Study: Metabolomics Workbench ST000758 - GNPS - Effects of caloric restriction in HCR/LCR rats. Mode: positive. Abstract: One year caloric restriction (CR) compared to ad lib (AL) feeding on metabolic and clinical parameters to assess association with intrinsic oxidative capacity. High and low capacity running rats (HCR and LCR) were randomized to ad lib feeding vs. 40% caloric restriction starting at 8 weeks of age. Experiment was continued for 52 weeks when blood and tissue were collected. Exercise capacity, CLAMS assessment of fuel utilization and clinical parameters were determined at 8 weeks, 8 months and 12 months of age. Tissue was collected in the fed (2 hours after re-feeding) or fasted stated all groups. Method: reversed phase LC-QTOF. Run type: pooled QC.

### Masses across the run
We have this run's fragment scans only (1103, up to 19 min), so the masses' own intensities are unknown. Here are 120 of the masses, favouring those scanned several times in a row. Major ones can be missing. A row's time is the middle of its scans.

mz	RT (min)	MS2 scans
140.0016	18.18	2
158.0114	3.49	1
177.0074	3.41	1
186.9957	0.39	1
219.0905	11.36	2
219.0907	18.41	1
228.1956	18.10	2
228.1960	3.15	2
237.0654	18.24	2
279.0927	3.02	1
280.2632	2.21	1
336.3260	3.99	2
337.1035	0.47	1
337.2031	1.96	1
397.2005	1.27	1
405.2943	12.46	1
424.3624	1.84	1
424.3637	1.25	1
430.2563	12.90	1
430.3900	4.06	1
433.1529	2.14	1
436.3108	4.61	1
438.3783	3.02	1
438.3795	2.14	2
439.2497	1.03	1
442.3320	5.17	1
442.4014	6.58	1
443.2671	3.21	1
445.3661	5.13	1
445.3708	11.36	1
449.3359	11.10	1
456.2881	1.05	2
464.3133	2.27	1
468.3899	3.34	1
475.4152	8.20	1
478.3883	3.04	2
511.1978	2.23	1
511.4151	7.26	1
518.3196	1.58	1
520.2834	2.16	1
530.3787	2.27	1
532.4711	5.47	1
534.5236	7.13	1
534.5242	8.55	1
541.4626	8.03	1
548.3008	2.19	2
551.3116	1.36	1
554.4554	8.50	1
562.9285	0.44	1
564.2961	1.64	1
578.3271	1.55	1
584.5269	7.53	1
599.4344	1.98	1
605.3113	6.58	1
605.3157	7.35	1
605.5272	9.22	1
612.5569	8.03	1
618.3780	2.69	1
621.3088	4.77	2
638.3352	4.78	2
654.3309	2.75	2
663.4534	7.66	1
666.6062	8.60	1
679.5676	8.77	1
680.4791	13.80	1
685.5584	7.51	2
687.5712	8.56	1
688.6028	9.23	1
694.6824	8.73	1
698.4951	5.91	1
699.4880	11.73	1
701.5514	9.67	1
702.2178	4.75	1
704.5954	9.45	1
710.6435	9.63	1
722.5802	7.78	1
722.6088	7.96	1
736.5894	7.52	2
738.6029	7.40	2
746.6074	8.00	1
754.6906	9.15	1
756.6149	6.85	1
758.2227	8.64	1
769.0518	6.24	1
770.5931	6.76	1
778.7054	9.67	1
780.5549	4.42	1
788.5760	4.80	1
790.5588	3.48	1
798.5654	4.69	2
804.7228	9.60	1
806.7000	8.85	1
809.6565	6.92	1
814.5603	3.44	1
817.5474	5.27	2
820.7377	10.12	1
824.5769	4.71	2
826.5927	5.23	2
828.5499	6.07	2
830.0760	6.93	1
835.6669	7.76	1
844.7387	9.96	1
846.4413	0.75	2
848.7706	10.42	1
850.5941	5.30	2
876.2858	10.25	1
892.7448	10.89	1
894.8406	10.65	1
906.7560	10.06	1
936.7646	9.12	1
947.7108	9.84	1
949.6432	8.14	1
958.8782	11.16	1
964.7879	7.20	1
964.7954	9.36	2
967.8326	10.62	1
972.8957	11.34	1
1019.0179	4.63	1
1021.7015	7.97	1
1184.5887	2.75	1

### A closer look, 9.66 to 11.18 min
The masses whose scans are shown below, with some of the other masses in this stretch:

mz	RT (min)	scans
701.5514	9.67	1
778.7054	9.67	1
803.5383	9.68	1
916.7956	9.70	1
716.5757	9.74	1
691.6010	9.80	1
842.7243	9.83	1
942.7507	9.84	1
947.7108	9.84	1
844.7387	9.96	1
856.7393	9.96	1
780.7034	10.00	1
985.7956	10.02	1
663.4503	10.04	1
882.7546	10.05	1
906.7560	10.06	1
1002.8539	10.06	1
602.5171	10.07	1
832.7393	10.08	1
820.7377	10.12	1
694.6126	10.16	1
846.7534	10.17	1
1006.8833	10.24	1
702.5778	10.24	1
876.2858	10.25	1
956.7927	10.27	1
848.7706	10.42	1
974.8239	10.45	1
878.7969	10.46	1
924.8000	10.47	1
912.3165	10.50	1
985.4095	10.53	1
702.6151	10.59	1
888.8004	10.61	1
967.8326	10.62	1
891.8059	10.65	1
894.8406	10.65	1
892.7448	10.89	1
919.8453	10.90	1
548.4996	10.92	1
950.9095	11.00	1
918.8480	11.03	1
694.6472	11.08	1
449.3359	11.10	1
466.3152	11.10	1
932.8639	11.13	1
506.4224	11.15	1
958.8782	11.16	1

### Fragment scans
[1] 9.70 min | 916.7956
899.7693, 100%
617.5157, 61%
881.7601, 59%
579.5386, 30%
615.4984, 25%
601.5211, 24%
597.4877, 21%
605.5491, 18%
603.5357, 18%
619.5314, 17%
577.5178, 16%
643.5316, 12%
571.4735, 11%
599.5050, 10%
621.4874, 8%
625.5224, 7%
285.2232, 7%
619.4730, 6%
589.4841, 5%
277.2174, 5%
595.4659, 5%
Ion formula C57H106NO7+; adduct and structure open. (p = 0.99). Class: Glycerolipids.
Assigned peaks:
- 277.2174: C18H29O2+
- 285.2232: C20H29O+
- 571.4735: C37H63O4+
- 589.4841: C37H65O5+
- 599.5050: C39H67O4+
- 601.5211: C39H69O4+
- 603.5357: C39H71O4+
- 615.4984: C39H67O5+
- 617.5157: C39H69O5+
- 619.5314: C39H71O5+
- 643.5316: C41H71O5+
- 881.7601: C57H101O6+
- 899.7693: C57H103O7+

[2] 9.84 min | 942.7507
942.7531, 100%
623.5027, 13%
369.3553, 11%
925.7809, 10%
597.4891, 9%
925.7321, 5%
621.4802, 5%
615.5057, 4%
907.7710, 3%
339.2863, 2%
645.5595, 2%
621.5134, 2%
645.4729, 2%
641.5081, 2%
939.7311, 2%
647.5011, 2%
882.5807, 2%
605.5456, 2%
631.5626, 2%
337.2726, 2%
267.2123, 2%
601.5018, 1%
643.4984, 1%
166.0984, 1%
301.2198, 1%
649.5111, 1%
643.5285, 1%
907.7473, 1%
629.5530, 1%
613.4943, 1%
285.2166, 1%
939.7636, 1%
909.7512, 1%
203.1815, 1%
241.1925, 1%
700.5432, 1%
Ion formula C61H100NO6+; adduct and structure open. A better scan would help confirm this.

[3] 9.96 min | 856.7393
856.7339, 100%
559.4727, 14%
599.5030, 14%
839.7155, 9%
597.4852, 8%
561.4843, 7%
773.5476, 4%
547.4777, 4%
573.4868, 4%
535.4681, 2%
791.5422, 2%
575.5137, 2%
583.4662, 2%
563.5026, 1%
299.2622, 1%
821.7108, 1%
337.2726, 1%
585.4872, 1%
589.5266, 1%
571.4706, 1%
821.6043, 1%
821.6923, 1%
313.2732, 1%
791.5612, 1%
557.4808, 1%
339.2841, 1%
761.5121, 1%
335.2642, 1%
Level 3: TG 51:5 | C54H94O6 | [M+NH4]+.
Assigned peaks:
- 313.2732: C19H37O3+
- 557.4808: C33H65O6+
- 559.4727: C36H63O4+
- 563.5026: C36H67O4+
- 573.4868: C37H65O4+
- 585.4872: C38H65O4+
- 599.5030: C39H67O4+
- 839.7155: C54H95O6+
- 856.7339: C54H98NO6+ (precursor)

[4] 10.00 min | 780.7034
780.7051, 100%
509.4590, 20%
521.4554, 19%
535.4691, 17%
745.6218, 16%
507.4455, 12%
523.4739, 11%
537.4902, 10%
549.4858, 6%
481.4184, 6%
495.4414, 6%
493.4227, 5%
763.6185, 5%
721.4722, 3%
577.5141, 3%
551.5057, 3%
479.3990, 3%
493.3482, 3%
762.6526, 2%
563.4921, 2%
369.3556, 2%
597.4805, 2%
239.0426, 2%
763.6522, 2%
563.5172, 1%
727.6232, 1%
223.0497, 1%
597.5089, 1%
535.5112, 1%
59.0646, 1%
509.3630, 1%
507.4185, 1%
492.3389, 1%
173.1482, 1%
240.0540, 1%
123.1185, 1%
[M+NH4]+ of TG 45:1, C48H90O6 (rule-based lipid annotation).
Assigned peaks:
- 479.3990: C29H53NO4+•
- 495.4414: C31H59O4+
- 509.4590: C32H61O4+
- 523.4739: C33H63O4+
- 535.5112: C35H67O3+
- 537.4902: C34H65O4+
- 551.5057: C35H67O4+
- 563.4921: C35H65NO4+•
- 597.5089: C36H69O6+
- 780.7051: C48H94NO6+ (precursor)

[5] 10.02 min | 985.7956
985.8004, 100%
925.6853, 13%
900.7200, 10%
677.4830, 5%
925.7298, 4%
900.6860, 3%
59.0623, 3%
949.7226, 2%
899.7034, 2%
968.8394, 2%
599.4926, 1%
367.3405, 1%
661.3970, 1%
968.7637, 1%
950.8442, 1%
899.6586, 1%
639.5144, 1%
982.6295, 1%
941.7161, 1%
Best ion formula, uncertain: C63H105N2O6+. This ion alone may not settle the call.

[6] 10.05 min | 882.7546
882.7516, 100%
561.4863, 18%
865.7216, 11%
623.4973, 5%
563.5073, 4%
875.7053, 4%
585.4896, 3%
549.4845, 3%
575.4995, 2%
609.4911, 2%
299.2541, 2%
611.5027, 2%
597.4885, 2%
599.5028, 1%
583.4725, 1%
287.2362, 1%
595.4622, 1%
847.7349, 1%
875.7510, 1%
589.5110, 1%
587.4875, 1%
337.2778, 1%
Level 4: C56H100NO6+.
Assigned peaks:
- 583.4725: C38H63O4+
- 585.4896: C38H65O4+
- 597.4885: C39H65O4+
- 599.5028: C39H67O4+
- 609.4911: C40H65O4+
- 611.5027: C40H67O4+
- 882.7516: C56H100NO6+ (precursor)

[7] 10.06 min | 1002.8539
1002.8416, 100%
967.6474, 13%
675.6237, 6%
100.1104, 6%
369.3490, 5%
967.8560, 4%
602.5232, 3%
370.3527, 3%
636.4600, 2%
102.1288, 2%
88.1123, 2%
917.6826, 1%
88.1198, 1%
Small ions: 102.1288 C6H16N+, 88.1123 C5H14N+.

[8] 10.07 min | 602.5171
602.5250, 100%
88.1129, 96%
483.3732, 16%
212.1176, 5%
Candidate ion formulas, none certain: C38H68NO4+ 0.09. Small ions: 88.1129 C5H14N+.

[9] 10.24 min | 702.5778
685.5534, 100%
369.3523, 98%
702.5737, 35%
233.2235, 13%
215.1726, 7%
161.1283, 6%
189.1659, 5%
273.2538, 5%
Formula only (level 4): C42H72N2O5, [M+NH4]+.
Assigned peaks:
- 161.1283: C7H17N2O2+
- 233.2235: C12H29N2O2+
- 273.2538: C15H33N2O2+
- 369.3523: C27H45+
- 685.5534: C42H73N2O5+
- 702.5737: C42H76N3O5+ (precursor)

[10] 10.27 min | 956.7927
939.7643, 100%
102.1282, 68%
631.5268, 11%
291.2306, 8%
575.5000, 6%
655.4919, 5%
Best ion formula, uncertain: C59H106NO8+. (p = 0.75).
Assigned peaks:
- 939.7643: C59H103O8+

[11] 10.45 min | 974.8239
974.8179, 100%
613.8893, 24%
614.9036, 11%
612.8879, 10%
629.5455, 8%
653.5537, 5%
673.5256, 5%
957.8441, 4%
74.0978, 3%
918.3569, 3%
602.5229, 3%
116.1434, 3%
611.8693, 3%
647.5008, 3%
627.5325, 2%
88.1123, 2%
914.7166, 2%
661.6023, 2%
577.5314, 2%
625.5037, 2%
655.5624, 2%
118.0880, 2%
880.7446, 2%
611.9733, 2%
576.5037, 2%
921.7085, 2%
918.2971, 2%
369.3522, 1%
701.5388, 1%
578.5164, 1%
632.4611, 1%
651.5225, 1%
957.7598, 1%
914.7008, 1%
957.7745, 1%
Small ions: 116.1434 C7H18N+, 88.1123 C5H14N+.

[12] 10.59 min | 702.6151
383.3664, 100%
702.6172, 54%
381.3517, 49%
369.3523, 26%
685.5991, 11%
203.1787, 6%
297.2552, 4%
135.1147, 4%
Ion formula C48H80NO2+; adduct and structure open. A better scan would help confirm this.

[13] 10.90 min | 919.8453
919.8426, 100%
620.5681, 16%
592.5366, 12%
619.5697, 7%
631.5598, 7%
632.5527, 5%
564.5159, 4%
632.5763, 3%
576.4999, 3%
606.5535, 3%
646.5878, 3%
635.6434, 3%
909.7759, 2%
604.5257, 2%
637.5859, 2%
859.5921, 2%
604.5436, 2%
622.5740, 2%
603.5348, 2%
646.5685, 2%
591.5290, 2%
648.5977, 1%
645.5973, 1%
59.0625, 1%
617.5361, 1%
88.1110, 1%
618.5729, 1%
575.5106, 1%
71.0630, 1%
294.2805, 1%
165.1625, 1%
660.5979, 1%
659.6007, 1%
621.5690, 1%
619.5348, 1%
Best ion formula, uncertain: C57H111N2O6+. This ion alone may not settle the call.

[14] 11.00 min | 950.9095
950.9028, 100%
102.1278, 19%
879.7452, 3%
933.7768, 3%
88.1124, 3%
Small ions: 102.1278 C6H16N+, 88.1124 C5H14N+.

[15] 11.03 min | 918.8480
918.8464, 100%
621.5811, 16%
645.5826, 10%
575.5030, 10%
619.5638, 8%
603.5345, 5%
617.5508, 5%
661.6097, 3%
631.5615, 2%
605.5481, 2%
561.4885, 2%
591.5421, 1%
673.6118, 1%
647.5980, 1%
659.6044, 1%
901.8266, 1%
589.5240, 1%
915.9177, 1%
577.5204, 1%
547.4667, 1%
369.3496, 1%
[M+NH4]+ of TG 55:2, C58H108O6 (rule-based lipid annotation). Sum composition; the individual chains are not resolved.
Assigned peaks:
- 561.4885: C36H65O4+
- 575.5030: C37H67O4+
- 577.5204: C37H69O4+
- 603.5345: C39H71O4+
- 617.5508: C40H73O4+
- 621.5811: C40H77O4+
- 645.5826: C42H77O4+
- 647.5980: C42H79O4+
- 673.6118: C44H81O4+
- 901.8266: C58H109O6+
- 918.8464: C58H112NO6+ (precursor)

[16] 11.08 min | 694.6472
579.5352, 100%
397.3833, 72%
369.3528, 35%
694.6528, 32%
Best ion formula, uncertain: C47H84NO2+. A better scan would help confirm this. (p = 0.76).
Assigned peaks:
- 369.3528: C27H45+
- 397.3833: C29H49+
- 694.6528: C47H84NO2+ (precursor)

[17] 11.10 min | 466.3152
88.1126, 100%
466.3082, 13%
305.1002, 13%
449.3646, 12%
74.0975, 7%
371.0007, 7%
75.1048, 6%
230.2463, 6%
Candidate ion formulas, none certain: C26H44NO6+ 0.18. Small ions: 88.1126 C5H14N+.

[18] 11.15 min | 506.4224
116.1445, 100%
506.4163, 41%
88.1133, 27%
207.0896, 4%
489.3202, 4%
Candidate ion formulas, none certain: C31H56NO4+ 0.27. Small ions: 116.1445 C7H18N+.

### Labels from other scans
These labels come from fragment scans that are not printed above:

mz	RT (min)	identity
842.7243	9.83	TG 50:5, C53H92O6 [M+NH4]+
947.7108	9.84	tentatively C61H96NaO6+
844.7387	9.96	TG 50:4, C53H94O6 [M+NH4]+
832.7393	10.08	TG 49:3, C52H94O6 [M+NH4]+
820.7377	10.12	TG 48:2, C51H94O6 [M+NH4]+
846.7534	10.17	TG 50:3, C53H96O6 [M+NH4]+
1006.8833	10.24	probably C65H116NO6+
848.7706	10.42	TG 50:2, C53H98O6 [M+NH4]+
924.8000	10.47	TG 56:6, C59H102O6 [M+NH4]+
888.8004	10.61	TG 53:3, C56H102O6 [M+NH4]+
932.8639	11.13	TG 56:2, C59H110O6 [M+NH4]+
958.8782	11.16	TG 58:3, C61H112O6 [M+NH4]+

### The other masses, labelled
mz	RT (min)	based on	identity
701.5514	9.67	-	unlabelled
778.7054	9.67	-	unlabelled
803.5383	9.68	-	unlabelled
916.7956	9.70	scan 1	C57H106NO7+
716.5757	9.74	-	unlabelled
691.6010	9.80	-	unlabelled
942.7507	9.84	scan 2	probably C61H100NO6+
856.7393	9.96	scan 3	TG 51:5, C54H94O6 [M+NH4]+
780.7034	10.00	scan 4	TG 45:1, C48H90O6 [M+NH4]+
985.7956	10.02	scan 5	tentatively C63H105N2O6+
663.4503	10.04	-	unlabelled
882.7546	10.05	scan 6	C56H100NO6+
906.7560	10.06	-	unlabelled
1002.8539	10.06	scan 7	unlabelled
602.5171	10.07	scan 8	unlabelled
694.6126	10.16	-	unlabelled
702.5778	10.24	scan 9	probably C42H72N2O5 [M+NH4]+
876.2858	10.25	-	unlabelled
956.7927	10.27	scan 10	tentatively C59H106NO8+
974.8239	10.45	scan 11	unlabelled
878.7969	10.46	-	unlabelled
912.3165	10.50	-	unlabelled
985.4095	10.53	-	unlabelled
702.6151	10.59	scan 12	probably C48H80NO2+
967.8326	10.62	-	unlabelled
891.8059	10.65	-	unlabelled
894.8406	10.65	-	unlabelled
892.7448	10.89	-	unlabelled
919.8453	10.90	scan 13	tentatively C57H111N2O6+
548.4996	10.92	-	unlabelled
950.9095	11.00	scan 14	unlabelled
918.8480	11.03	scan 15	TG 55:2, C58H108O6 [M+NH4]+
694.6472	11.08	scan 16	tentatively C47H84NO2+
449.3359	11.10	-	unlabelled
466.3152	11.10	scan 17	unlabelled
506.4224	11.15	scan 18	unlabelled